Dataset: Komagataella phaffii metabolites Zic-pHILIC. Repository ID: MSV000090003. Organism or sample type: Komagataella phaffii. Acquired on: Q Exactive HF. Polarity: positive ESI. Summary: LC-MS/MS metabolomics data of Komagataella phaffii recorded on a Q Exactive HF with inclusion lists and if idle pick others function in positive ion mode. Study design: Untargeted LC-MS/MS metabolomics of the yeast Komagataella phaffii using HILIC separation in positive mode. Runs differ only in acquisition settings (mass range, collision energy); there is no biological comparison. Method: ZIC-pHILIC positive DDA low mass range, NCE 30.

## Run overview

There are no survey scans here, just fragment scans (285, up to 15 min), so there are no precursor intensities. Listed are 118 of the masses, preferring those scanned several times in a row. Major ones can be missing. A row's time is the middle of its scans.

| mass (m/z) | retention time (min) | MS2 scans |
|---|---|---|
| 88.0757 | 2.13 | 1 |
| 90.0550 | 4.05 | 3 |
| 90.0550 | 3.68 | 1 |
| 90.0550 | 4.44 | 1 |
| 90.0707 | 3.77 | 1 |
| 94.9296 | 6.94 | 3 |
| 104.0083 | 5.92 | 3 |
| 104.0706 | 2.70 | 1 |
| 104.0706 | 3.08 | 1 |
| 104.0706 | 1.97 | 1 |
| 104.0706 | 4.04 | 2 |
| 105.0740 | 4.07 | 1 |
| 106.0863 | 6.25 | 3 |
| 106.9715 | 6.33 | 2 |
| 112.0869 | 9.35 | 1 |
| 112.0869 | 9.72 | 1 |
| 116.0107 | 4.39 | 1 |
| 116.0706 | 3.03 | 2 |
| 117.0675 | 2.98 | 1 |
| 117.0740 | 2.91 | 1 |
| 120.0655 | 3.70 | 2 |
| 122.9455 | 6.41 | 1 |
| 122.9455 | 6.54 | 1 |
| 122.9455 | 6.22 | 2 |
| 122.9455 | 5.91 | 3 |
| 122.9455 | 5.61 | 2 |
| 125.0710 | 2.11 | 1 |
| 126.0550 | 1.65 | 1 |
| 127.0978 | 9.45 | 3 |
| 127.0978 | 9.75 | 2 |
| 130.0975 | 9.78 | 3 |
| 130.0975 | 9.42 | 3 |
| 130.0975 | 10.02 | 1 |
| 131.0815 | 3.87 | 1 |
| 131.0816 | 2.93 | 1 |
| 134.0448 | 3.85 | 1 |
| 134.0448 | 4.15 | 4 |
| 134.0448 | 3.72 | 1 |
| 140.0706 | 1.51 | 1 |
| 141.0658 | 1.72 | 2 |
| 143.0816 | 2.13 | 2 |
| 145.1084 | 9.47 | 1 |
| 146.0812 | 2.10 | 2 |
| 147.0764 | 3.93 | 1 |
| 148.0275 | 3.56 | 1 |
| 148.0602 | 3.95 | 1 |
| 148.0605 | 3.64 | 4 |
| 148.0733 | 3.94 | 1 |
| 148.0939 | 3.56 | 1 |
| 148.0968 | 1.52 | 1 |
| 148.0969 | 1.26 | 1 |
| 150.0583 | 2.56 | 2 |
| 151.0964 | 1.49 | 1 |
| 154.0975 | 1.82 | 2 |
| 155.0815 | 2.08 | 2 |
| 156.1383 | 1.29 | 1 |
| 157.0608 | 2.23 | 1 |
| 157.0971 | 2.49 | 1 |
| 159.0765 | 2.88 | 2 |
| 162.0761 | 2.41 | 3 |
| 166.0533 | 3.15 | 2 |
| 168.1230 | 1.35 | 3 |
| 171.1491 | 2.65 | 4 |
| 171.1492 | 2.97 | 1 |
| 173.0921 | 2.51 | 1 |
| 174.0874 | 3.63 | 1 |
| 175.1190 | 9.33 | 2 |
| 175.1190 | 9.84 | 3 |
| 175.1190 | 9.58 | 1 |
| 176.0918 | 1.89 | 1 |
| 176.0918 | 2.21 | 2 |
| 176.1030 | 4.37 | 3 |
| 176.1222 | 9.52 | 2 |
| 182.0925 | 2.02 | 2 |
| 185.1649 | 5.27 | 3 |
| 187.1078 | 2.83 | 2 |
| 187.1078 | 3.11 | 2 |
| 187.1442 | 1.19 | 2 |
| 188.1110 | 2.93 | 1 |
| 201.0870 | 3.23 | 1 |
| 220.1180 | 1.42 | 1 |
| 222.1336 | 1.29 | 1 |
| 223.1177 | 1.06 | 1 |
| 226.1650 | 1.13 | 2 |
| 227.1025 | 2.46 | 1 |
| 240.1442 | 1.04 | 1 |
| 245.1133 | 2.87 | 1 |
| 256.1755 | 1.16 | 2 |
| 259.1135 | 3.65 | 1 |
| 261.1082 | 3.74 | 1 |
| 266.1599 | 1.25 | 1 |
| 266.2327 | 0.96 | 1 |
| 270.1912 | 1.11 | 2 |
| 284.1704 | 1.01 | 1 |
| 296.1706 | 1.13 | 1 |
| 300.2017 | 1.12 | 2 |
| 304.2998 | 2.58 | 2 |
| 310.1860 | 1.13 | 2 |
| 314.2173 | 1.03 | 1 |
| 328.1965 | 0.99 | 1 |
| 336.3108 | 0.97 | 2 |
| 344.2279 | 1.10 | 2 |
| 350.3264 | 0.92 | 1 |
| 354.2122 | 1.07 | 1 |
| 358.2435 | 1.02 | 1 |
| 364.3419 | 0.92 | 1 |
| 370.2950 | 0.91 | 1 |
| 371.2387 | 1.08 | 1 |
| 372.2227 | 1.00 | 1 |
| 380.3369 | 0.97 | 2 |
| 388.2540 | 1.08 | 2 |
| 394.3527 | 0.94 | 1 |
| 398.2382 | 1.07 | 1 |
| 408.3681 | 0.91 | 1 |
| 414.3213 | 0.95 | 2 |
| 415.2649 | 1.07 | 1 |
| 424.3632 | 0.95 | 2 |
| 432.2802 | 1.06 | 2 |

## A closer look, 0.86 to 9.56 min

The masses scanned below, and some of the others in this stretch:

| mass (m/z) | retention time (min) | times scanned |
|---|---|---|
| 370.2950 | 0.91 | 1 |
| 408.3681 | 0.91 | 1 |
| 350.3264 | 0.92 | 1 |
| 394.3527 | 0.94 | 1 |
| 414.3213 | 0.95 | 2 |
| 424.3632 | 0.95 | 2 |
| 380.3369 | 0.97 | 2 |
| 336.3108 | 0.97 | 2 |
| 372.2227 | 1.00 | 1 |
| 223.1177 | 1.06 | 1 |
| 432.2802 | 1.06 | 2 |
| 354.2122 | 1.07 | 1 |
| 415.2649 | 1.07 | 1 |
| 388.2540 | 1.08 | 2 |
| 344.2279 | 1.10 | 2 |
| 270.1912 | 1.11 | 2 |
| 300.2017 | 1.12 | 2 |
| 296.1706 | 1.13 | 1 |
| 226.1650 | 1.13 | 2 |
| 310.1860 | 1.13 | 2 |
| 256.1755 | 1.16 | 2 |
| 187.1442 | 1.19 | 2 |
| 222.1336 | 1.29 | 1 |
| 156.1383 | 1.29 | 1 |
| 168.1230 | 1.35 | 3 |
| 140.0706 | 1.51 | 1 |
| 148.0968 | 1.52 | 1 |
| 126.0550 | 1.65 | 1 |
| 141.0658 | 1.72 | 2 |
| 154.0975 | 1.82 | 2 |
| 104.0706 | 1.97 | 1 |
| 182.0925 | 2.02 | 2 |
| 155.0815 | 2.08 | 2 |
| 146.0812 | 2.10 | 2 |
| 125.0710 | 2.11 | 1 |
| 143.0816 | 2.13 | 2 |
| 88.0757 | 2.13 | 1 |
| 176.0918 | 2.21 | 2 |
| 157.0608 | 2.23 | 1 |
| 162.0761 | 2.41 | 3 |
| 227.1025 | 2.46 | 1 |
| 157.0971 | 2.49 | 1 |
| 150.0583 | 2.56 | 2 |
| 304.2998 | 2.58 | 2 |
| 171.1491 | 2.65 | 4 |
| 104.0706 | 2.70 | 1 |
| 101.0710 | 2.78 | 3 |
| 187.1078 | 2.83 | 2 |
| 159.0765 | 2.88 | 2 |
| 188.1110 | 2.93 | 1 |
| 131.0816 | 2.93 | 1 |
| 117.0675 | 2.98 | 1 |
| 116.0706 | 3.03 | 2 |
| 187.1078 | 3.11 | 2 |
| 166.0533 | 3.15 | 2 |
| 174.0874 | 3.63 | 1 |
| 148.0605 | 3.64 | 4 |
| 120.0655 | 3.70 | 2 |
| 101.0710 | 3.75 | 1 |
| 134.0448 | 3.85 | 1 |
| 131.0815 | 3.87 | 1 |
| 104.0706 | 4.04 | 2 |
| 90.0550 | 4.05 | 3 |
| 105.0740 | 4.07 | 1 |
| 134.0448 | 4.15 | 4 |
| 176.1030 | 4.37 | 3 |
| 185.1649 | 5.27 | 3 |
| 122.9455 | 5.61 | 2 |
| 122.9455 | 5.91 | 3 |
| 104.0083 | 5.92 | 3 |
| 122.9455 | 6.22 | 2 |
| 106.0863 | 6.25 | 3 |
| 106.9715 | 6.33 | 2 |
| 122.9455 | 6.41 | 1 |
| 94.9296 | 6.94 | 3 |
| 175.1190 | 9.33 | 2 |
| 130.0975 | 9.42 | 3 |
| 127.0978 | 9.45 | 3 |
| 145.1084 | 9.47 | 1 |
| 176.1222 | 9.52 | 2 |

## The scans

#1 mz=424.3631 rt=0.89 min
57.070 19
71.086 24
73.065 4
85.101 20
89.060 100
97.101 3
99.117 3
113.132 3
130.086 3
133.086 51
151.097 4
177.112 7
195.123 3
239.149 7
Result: [M+NH4]+ of C22H46O6; a weak lead is Laureth-5, CCCCCCCCCCCCOCCOCCOCCOCCOCCO or something close to it. Estimated probability 0.69.
Fragment ions:
  57.070 C4H9+
  71.086 C5H11+
  85.101 C6H13+
  239.149 C10H23O6+

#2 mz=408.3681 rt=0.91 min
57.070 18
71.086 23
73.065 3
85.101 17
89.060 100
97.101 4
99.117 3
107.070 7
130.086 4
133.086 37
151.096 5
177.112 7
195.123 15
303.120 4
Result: [M+NH4]+ of C22H46O5; a weak lead is 2-[2-[2-(2-tetradecoxyethoxy)ethoxy]ethoxy]ethanol, CCCCCCCCCCCCCCOCCOCCOCCOCCO or something close to it. Estimated probability 0.68.
Fragment ions:
  57.070 C4H9+
  71.086 C5H11+
  85.101 C6H13+
  107.070 C4H11O3+
  151.096 C6H15O4+
  195.123 C8H19O5+

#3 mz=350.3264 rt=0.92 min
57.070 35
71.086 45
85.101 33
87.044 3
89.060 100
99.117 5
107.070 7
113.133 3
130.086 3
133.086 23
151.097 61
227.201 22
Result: [M+NH4]+ of C19H40O4; a weak lead is 2-[2-(2-tridecoxyethoxy)ethoxy]ethanol, CCCCCCCCCCCCCOCCOCCOCCO or something close to it. Estimated probability 0.57. Likely class: Organooxygen compounds.
Fragment ions:
  57.070 C4H9+
  71.086 C5H11+
  85.101 C6H13+
  99.117 C7H15+
  107.070 C4H11O3+
  151.097 C6H15O4+

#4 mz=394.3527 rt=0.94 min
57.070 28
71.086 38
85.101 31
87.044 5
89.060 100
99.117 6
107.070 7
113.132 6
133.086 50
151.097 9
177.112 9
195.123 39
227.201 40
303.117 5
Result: Likely formula C21H44O5 ([M+NH4]+, ion C21H48NO5+). Estimated probability 0.90.
Candidates for C21H44O5 [M+NH4]+, with the chance of each:
  2-[2-[2-(2-tridecoxyethoxy)ethoxy]ethoxy]ethanol, CCCCCCCCCCCCCOCCOCCOCCOCCO (13%)
  2-[2-[2-(2-tridecan-7-yloxyethoxy)ethoxy]ethoxy]ethanol, CCCCCCC(CCCCCC)OCCOCCOCCOCCO (6%)
  CCCCCCCCCCCC(C)OCCOCCOCCOCCO (in silico) (4%)
  not listed (77%)
Fragment ions:
  57.070 C4H9+
  71.086 C5H11+
  85.101 C6H13+
  87.044 C4H7O2+
  99.117 C7H15+
  107.070 C4H11O3+
  113.132 C8H17+
  151.097 C6H15O4+
  195.123 C8H19O5+

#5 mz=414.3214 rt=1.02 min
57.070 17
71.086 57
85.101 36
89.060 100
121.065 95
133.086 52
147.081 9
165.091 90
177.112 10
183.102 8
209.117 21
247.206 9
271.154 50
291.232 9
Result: [M+NH4]+ of C23H40O5; a weak lead is nonoxynol 4, CCCCCCCCCc1ccc(OCCOCCOCCOCCO)cc1 or something close to it. Estimated probability 0.51.
Fragment ions:
  57.070 C4H9+
  71.086 C5H11+
  85.101 C6H13+
  121.065 C8H9O+
  147.081 C10H11O+
  165.091 C10H13O2+
  183.102 C10H15O3+
  209.117 C12H17O3+
  271.154 C14H23O5+

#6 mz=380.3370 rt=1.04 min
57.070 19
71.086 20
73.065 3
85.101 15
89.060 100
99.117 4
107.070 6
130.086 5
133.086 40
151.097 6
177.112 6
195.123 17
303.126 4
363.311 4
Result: [M+NH4]+ of C20H42O5; probably 3,6,9,12-Tetraoxatetracosan-1-ol, CCCCCCCCCCCCOCCOCCOCCOCCO or a near isomer. Estimated probability 0.81.
Fragment ions:
  57.070 C4H9+
  71.086 C5H11+
  85.101 C6H13+
  107.070 C4H11O3+
  151.097 C6H15O4+
  195.123 C8H19O5+

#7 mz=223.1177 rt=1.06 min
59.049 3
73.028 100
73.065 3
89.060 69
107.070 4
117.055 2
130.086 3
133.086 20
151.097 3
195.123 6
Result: Likely 2-[2-[2-(2-hydroxyethoxy)ethoxy]ethoxy]ethyl formate, O=COCCOCCOCCOCCO (C9H18O6, [M+H]+). Estimated probability 0.76.
Candidates for C9H18O6 [M+H]+, with the chance of each:
  2-[2-[2-(2-hydroxyethoxy)ethoxy]ethoxy]ethyl formate, O=COCCOCCOCCOCCO (76%)
  not listed (24%)
Fragment ions:
  73.028 C3H5O2+
  89.060 C4H9O2+ (*CCOCCO)
  107.070 C4H11O3+
  133.086 C6H13O3+ (*CCOCCOCCO)
  195.123 C8H19O5+ (loss of CO)

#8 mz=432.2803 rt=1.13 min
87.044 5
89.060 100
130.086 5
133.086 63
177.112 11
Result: Likely Nonaethylene glycol, OCCOCCOCCOCCOCCOCCOCCOCCOCCO (C18H38O10, [M+NH4]+). Estimated probability 0.87. Likely class: Organooxygen compounds.
Candidates for C18H38O10 [M+NH4]+, with the chance of each:
  Nonaethylene glycol, OCCOCCOCCOCCOCCOCCOCCOCCOCCO (87%)
  not listed (13%)
Fragment ions:
  87.044 C4H7O2+
  89.060 C4H9O2+ (*CCOCCO)
  133.086 C6H13O3+ (*CCOCCOCCO)
  177.112 C8H17O4+ (*CCOCCOCCOCCO)

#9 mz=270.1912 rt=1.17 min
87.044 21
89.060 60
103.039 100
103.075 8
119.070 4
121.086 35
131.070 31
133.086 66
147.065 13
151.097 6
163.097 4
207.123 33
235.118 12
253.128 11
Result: Likely 2,5,8,11,14-Pentaoxahexadecan-16-ol, COCCOCCOCCOCCOCCO (C11H24O6, [M+NH4]+). This scan alone may not settle the call. Estimated probability 0.86.
Candidates for C11H24O6 [M+NH4]+, with the chance of each:
  2,5,8,11,14-Pentaoxahexadecan-16-ol, COCCOCCOCCOCCOCCO (86%)
  not listed (14%)
Fragment ions:
  87.044 C4H7O2+
  89.060 C4H9O2+
  103.039 C4H7O3+
  103.075 C5H11O2+ (*CCOCCOC)
  119.070 C5H11O3+
  121.086 C5H13O3+
  131.070 C6H11O3+
  133.086 C6H13O3+
  147.065 C6H11O4+
  151.097 C6H15O4+ (*OCCOCCOCCO)
  207.123 C9H19O5+

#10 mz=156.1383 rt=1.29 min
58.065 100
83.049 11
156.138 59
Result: Likely Triacetonamine, CC1(C)CC(=O)CC(C)(C)N1 (C9H17NO, [M+H]+). Estimated probability 0.85.
Candidates for C9H17NO [M+H]+, with the chance of each:
  Triacetonamine, CC1(C)CC(=O)CC(C)(C)N1 (85%)
  not listed (15%)
Fragment ions:
  58.065 C3H8N+ (loss of C6H10O)
  83.049 C5H7O+ (loss of C4H11N)
  156.138 precursor

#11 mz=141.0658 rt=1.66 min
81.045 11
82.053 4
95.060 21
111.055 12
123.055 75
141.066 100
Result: Likely formula C6H8N2O2 ([M+H]+, ion C6H9N2O2+). Estimated probability 0.97.
Candidates for C6H8N2O2 [M+H]+, with the chance of each:
  2-hydroxy-3-(1H-imidazol-5-yl)propanal, O=CC(O)Cc1cnc[nH]1 (29%)
  imidazole propionate, O=C(O)CCc1c[nH]cn1 (3%)
  not listed (68%)
Fragment ions:
  81.045 C4H5N2+ (loss of C2H4O2)
  95.060 C5H7N2+ (loss of CH2O2)
  111.055 C5H7N2O+ (loss of CH2O)
  123.055 C6H7N2O+ (loss of H2O)
  141.066 precursor

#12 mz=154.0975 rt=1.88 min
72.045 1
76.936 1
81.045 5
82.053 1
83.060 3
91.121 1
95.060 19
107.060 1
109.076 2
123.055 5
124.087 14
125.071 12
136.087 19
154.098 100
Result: Likely formula C7H11N3O ([M+H]+, ion C7H12N3O+). Estimated probability 0.96.
Candidates for C7H11N3O [M+H]+, with the chance of each:
  3-(1H-imidazol-5-yl)-2-(methylamino)propanal, CNC(C=O)Cc1cnc[nH]1 (in silico) (13%)
  not listed (87%)
Fragment ions:
  81.045 C4H5N2+ (loss of C3H7NO)
  83.060 C4H7N2+ (loss of C3H5NO)
  95.060 C5H7N2+ (loss of C2H5NO)
  107.060 C6H7N2+ (loss of CH5NO)
  109.076 C6H9N2+ (loss of CH3NO)
  123.055 C6H7N2O+ (loss of CH5N)
  124.087 C6H10N3+ (loss of CH2O)
  125.071 C6H9N2O+ (loss of CH3N)
  136.087 C7H10N3+ (loss of H2O)
  154.098 precursor

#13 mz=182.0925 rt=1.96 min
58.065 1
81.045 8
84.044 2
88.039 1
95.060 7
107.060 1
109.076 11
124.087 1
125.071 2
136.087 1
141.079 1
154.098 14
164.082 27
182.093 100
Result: Likely formula C8H11N3O2 ([M+H]+, ion C8H12N3O2+). Estimated probability 0.99.
Fragment ions:
  81.045 C4H5N2+
  84.044 C4H6NO+ (loss of C4H6N2O)
  95.060 C5H7N2+ (loss of C3H5NO2)
  107.060 C6H7N2+ (loss of C2H5NO2)
  109.076 C6H9N2+ (loss of C2H3NO2)
  125.071 C6H9N2O+ (loss of C2H3NO)
  136.087 C7H10N3+ (loss of CH2O2)
  154.098 C7H12N3O+ (loss of CO)
  164.082 C8H10N3O+ (loss of H2O)
  182.093 precursor

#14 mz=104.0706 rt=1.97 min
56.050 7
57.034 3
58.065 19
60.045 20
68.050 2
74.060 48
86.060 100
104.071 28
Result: Likely formula C4H9NO2 ([M+H]+, ion C4H10NO2+). Estimated probability 0.95.
Candidates for C4H9NO2 [M+H]+, with the chance of each:
  [3-(hydroxymethyl)aziridin-2-yl]methanol, OCC1NC1CO (6%)
  2-(2-hydroxyethylamino)acetaldehyde, O=CCNCCO (5%)
  not listed (89%)
Fragment ions:
  56.050 C3H6N+ (loss of CH4O2)
  58.065 C3H8N+ (loss of CH2O2)
  60.045 C2H6NO+ (loss of C2H4O)
  74.060 C3H8NO+ (loss of CH2O)
  86.060 C4H8NO+ (loss of H2O)
  104.071 precursor

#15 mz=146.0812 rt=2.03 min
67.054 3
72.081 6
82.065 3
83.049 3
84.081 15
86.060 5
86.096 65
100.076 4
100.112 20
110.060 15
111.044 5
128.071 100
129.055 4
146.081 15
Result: Likely formula C6H11NO3 ([M+H]+, ion C6H12NO3+). Estimated probability 0.78.
Fragment ions:
  72.081 C4H10N+ (loss of C2H2O3)
  84.081 C5H10N+ (loss of CH2O3)
  86.060 C4H8NO+ (loss of C2H4O2)
  110.060 C6H8NO+ (loss of 2 H2O)
  111.044 C6H7O2+ (loss of H2O + NH3)
  128.071 C6H10NO2+ (loss of H2O)
  129.055 C6H9O3+ (loss of NH3)
  146.081 precursor

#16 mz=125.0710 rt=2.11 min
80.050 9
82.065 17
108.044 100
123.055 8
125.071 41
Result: Ion formula C6H9N2O+; adduct and structure open. Estimated probability 1.00.
Fragment ions:
  80.050 C5H6N+ (loss of CH3NO)
  82.065 C5H8N+ (loss of HNCO)
  108.044 C6H6NO+ (loss of NH3)
  125.071 precursor

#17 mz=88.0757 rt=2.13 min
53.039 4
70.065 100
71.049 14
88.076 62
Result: Likely formula C4H9NO ([M+H]+, ion C4H10NO+). This scan alone may not settle the call. Estimated probability 0.89.
Candidates for C4H9NO [M+H]+, with the chance of each:
  3-iminobutan-2-ol, CC(=N)C(C)O (12%)
  4-iminobutan-2-ol, CC(O)CC=N (7%)
  4-iminobutan-1-ol, N=CCCCO (5%)
  not listed (76%)
Fragment ions:
  70.065 C4H8N+ (loss of H2O)
  71.049 C4H7O+ (loss of NH3)
  88.076 precursor

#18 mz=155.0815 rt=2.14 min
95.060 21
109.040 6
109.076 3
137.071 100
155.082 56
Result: Likely formula C7H10N2O2 ([M+H]+, ion C7H11N2O2+). Estimated probability 0.96.
Fragment ions:
  95.060 C5H7N2+ (loss of C2H4O2)
  109.040 C5H5N2O+ (loss of C2H6O)
  137.071 C7H9N2O+ (loss of H2O)
  155.082 precursor

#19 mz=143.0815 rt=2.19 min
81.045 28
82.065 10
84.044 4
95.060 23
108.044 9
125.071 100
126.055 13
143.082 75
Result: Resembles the [M+H]+ spectrum of Histidinol (NC(CO)Cc1cnc[nH]1, m/z 142.0975); the precursor differs by +O -HN. (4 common, 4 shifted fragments) That gives C6H10N2O2 ([M+H]+). Likely change: NH replaced by O (such as amide to acid). Treat the relationship as a lead only.
Fragment ions:
  81.045 C4H5N2+ (loss of C2H6O2)
  84.044 C4H6NO+ (loss of C2H5NO)
  95.060 C5H7N2+ (loss of CH4O2)
  108.044 C6H6NO+ (loss of H2O + NH3)
  125.071 C6H9N2O+ (loss of H2O)
  126.055 C6H8NO2+ (loss of NH3)
  143.082 precursor

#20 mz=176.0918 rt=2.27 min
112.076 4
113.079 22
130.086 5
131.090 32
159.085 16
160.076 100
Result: Ion formula probably C7H14NO4+. Much of the strong signal is not assigned to this ion.

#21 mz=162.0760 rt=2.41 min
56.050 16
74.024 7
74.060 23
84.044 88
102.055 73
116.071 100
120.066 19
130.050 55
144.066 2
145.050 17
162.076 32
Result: C6H11NO4, [M+H]+: Glutamic acid gamma methyl ester or an isomer (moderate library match). OC(=O)C(N)CCC(=O)OC.
Fragment ions:
  56.050 C3H6N+
  84.044 C4H6NO+ (loss of C2H6O3)
  102.055 C4H8NO2+ (loss of C2H4O2)
  116.071 C5H10NO2+ (loss of CH2O2)
  130.050 C5H8NO3+ (loss of CH4O)
  144.066 C6H10NO3+ (loss of H2O)
  145.050 C6H9O4+ (loss of NH3)
  162.076 precursor

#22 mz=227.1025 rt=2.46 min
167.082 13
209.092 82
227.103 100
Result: Likely formula C10H14N2O4 ([M+H]+, ion C10H15N2O4+). Estimated probability 0.91.
Fragment ions:
  167.082 C8H11N2O2+ (loss of C2H4O2)
  209.092 C10H13N2O3+ (loss of H2O)
  227.103 precursor

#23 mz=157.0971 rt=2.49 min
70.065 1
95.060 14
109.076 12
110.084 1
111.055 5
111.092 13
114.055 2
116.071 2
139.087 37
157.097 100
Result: Likely formula C7H12N2O2 ([M+H]+, ion C7H13N2O2+). Estimated probability 0.87.
Candidates for C7H12N2O2 [M+H]+, with the chance of each:
  Cn1cncc1CC(O)CO (in silico) (13%)
  not listed (87%)
Fragment ions:
  95.060 C5H7N2+ (loss of C2H6O2)
  109.076 C6H9N2+ (loss of CH4O2)
  111.055 C5H7N2O+ (loss of C2H6O)
  111.092 C6H11N2+ (loss of CH2O2)
  114.055 C5H8NO2+ (loss of C2H5N)
  116.071 C5H10NO2+ (loss of C2H3N)
  139.087 C7H11N2O+ (loss of H2O)
  157.097 precursor

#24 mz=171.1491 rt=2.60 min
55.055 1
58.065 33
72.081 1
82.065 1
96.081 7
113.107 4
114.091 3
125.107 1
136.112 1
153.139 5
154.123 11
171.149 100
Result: Likely formula C9H18N2O ([M+H]+, ion C9H19N2O+). Estimated probability 0.98.
Candidates for C9H18N2O [M+H]+, with the chance of each:
  CC1(C)CC(=NO)CC(C)(C)N1 (38%)
  not listed (62%)
Fragment ions:
  58.065 C3H8N+
  96.081 C6H10N+ (loss of C3H9NO)
  113.107 C6H13N2+ (loss of C3H6O)
  114.091 C6H12NO+ (loss of C3H7N)
  153.139 C9H17N2+ (loss of H2O)
  154.123 C9H16NO+ (loss of NH3)
  171.149 precursor

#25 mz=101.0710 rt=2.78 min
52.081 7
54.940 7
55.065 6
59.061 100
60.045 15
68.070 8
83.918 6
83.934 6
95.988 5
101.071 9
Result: Ion formula C4H9N2O+; adduct and structure open. Estimated probability 0.99.
Fragment ions:
  59.061 C2H7N2+ (loss of C2H2O)
  60.045 C2H6NO+ (loss of C2H3N)
  101.071 precursor

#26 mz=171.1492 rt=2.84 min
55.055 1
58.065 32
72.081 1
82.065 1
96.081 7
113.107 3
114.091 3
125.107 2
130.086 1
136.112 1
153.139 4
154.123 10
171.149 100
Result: Likely formula C9H18N2O ([M+H]+, ion C9H19N2O+). Estimated probability 0.98.
Candidates for C9H18N2O [M+H]+, with the chance of each:
  CC1(C)CC(=NO)CC(C)(C)N1 (38%)
  not listed (62%)
Fragment ions:
  58.065 C3H8N+
  96.081 C6H10N+ (loss of C3H9NO)
  113.107 C6H13N2+ (loss of C3H6O)
  114.091 C6H12NO+ (loss of C3H7N)
  125.107 C7H13N2+ (loss of C2H6O)
  153.139 C9H17N2+ (loss of H2O)
  154.123 C9H16NO+ (loss of NH3)
  171.149 precursor

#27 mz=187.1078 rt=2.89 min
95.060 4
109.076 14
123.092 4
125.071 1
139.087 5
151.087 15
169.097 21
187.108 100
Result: Likely formula C8H14N2O3 ([M+H]+, ion C8H15N2O3+). Estimated probability 0.92.
Fragment ions:
  95.060 C5H7N2+ (loss of C3H8O3)
  109.076 C6H9N2+ (loss of C2H6O3)
  123.092 C7H11N2+ (loss of CH2O2 + H2O)
  125.071 C6H9N2O+ (loss of C2H6O2)
  139.087 C7H11N2O+ (loss of CH4O2)
  151.087 C8H11N2O+ (loss of 2 H2O)
  169.097 C8H13N2O2+ (loss of H2O)
  187.108 precursor

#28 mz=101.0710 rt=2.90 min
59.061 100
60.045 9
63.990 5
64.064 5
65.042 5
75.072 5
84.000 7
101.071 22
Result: Likely formula C4H8N2O ([M+H]+, ion C4H9N2O+). Estimated probability 0.96. Likely class: Carboxylic acids and derivatives.
Fragment ions:
  59.061 C2H7N2+ (loss of C2H2O)
  60.045 C2H6NO+ (loss of C2H3N)
  101.071 precursor

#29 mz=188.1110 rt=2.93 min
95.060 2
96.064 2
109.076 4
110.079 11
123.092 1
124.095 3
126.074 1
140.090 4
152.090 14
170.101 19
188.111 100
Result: Ion formula C8H15N2O3+; adduct and structure open. What was isolated is the M+1 isotope of that ion.

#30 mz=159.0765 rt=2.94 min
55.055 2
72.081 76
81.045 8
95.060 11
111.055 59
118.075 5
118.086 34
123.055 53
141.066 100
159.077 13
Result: Likely formula C6H10N2O3 ([M+H]+, ion C6H11N2O3+). Estimated probability 0.95.
Candidates for C6H10N2O3 [M+H]+, with the chance of each:
  1-(1H-imidazol-4-yl)propane-1,2,3-triol, OCC(O)C(O)c1c[nH]cn1 (53%)
  not listed (47%)
Fragment ions:
  72.081 C4H10N+ (loss of C2HNO3)
  81.045 C4H5N2+ (loss of C2H6O3)
  95.060 C5H7N2+ (loss of CH2O2 + H2O)
  111.055 C5H7N2O+ (loss of CH4O2)
  123.055 C6H7N2O+ (loss of 2 H2O)
  141.066 C6H9N2O2+ (loss of H2O)
  159.077 precursor

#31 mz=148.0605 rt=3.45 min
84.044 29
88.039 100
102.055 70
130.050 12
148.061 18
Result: Tentatively glutamic acid, NC(CCC(=O)O)C(=O)O (C5H9NO4, [M+H]+). Estimated probability 0.50.
Candidates for C5H9NO4 [M+H]+, with the chance of each:
  glutamic acid, NC(CCC(=O)O)C(=O)O (50%)
  CC(N)(CC(=O)O)C(=O)O (8%)
  3-Aminopentanedioic acid, NC(CC(=O)O)CC(=O)O (7%)
  N-methyl-d-aspartic acid, CNC(CC(=O)O)C(=O)O (3%)
  not listed (32%)
Fragment ions:
  84.044 C4H6NO+ (loss of CH2O2 + H2O)
  88.039 C3H6NO2+ (loss of C2H4O2)
  102.055 C4H8NO2+ (loss of CH2O2)
  130.050 C5H8NO3+ (loss of H2O)
  148.061 precursor

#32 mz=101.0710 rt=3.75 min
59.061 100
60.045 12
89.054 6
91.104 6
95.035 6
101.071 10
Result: Likely formula C4H8N2O ([M+H]+, ion C4H9N2O+). Estimated probability 0.78.
Fragment ions:
  59.061 C2H7N2+ (loss of C2H2O)
  60.045 C2H6NO+ (loss of C2H3N)
  101.071 precursor

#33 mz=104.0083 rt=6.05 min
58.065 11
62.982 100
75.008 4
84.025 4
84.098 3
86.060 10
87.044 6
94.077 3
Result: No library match. No formula scored well.

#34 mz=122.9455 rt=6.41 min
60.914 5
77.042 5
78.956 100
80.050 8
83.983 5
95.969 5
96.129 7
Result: Reads as inorganic or metal-containing ion. Estimated probability 0.65.

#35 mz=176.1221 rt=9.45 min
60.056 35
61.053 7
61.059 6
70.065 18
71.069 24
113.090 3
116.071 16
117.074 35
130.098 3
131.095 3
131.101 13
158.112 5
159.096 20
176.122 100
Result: Ion formula C6H15N4O2+; adduct and structure open. What was isolated is the M+1 isotope of that ion.

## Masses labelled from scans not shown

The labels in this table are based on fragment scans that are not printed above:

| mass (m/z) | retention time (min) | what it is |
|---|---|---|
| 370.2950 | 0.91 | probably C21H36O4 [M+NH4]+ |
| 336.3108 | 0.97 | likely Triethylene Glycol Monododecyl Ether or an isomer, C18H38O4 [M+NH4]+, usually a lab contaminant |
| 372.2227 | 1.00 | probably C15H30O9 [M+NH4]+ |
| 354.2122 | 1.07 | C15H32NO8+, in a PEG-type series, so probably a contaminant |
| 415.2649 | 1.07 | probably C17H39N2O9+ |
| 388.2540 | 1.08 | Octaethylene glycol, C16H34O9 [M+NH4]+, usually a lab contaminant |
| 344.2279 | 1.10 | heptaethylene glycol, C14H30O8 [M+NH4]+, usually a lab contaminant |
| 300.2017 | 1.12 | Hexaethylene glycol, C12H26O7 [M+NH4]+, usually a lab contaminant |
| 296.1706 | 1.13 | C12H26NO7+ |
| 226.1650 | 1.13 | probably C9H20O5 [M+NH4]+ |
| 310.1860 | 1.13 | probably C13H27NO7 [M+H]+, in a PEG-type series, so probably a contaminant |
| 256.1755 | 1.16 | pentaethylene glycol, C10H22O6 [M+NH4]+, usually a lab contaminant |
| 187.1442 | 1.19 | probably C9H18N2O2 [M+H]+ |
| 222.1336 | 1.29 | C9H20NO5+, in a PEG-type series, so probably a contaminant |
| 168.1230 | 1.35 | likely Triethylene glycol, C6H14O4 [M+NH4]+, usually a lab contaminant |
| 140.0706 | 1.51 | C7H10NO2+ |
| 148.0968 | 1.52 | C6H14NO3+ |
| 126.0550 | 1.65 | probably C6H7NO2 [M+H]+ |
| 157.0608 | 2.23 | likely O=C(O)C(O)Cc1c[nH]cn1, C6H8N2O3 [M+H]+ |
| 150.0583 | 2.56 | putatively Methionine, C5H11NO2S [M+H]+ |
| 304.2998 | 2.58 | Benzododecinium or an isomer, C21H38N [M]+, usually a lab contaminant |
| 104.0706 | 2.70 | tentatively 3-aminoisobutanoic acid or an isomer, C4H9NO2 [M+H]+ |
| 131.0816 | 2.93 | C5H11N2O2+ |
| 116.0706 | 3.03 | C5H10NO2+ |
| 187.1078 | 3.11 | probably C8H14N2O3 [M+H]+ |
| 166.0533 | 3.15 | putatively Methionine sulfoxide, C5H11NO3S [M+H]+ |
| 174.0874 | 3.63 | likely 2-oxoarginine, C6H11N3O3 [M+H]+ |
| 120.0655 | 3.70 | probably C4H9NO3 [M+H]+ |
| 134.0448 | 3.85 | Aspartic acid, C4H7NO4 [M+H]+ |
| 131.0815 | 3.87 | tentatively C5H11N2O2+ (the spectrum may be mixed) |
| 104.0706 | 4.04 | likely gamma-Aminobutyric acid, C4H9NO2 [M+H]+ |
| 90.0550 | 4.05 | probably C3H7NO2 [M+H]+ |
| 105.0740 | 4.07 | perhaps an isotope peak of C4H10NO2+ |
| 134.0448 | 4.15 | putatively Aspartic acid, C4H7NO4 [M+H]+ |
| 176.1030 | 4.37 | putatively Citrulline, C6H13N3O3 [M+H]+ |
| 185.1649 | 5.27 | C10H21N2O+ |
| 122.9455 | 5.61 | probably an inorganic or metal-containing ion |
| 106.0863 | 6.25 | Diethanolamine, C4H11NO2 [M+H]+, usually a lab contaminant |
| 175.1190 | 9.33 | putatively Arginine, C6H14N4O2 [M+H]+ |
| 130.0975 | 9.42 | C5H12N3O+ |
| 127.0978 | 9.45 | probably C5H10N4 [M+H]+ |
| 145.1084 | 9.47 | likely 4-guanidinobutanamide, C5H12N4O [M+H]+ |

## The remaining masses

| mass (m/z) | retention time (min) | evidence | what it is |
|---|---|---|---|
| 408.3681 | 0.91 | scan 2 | tentatively 2-[2-[2-(2-tetradecoxyethoxy)ethoxy]ethoxy]ethanol or an isomer, C22H46O5 [M+NH4]+, usually a lab contaminant |
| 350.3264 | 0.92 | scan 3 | tentatively 2-[2-(2-tridecoxyethoxy)ethoxy]ethanol or an isomer, C19H40O4 [M+NH4]+, usually a lab contaminant |
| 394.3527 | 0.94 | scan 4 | probably C21H44O5 [M+NH4]+ |
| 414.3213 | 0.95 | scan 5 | tentatively nonoxynol 4 or an isomer, C23H40O5 [M+NH4]+, usually a lab contaminant |
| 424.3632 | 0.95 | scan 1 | tentatively Laureth-5 or an isomer, C22H46O6 [M+NH4]+, usually a lab contaminant |
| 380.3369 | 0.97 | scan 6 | likely 3,6,9,12-Tetraoxatetracosan-1-ol or an isomer, C20H42O5 [M+NH4]+, usually a lab contaminant |
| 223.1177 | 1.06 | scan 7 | likely 2-[2-[2-(2-hydroxyethoxy)ethoxy]ethoxy]ethyl formate, C9H18O6 [M+H]+, usually a lab contaminant |
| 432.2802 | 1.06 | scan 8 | likely Nonaethylene glycol, C18H38O10 [M+NH4]+, usually a lab contaminant |
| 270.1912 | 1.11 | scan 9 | likely 2,5,8,11,14-Pentaoxahexadecan-16-ol, C11H24O6 [M+NH4]+, usually a lab contaminant |
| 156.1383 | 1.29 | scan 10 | likely Triacetonamine, C9H17NO [M+H]+, usually a lab contaminant |
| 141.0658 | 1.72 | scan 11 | probably C6H8N2O2 [M+H]+ |
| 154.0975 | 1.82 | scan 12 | probably C7H11N3O [M+H]+ |
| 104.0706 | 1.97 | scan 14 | probably C4H9NO2 [M+H]+ |
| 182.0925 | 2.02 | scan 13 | probably C8H11N3O2 [M+H]+ |
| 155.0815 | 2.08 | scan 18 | probably C7H10N2O2 [M+H]+ |
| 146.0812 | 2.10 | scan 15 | probably C6H11NO3 [M+H]+ |
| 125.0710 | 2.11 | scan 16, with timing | probably [M+H-H2O]+ of the molecule that gives 143.0816 (C6H10N2O2) |
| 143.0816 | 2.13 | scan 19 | probably C6H10N2O2 [M+H]+ |
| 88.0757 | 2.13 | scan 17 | probably C4H9NO [M+H]+ |
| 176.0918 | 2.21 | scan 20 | tentatively C7H14NO4+ (the spectrum may be mixed) |
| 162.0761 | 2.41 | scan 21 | tentatively Glutamic acid gamma methyl ester or an isomer, C6H11NO4 [M+H]+ |
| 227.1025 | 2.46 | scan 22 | probably C10H14N2O4 [M+H]+ |
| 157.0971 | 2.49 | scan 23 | probably C7H12N2O2 [M+H]+ |
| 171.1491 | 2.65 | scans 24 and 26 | probably C9H18N2O [M+H]+ |
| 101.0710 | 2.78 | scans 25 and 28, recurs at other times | probably C4H8N2O [M+H]+ (perhaps background, or a peak's tail) |
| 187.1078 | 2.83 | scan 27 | probably C8H14N2O3 [M+H]+ |
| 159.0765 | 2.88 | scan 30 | probably C6H10N2O3 [M+H]+ |
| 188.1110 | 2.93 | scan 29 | perhaps an isotope peak of C8H15N2O3+ |
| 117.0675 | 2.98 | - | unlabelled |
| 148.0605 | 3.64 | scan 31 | tentatively glutamic acid, C5H9NO4 [M+H]+ |
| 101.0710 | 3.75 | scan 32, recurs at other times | probably C4H8N2O [M+H]+ (perhaps background, or a peak's tail) |
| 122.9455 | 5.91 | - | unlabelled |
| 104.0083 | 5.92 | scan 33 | unlabelled |
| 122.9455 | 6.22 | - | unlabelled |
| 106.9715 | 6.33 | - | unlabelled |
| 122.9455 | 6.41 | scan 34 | probably an inorganic or metal-containing ion |
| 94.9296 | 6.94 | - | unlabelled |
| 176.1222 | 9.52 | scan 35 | perhaps an isotope peak of C6H15N4O2+ |

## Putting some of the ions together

- At 2.13 min, 2 masses probably come from one molecule, C6H10N2O2: 143.0816 [M+H]+ and 125.0710 [M+H-H2O]+.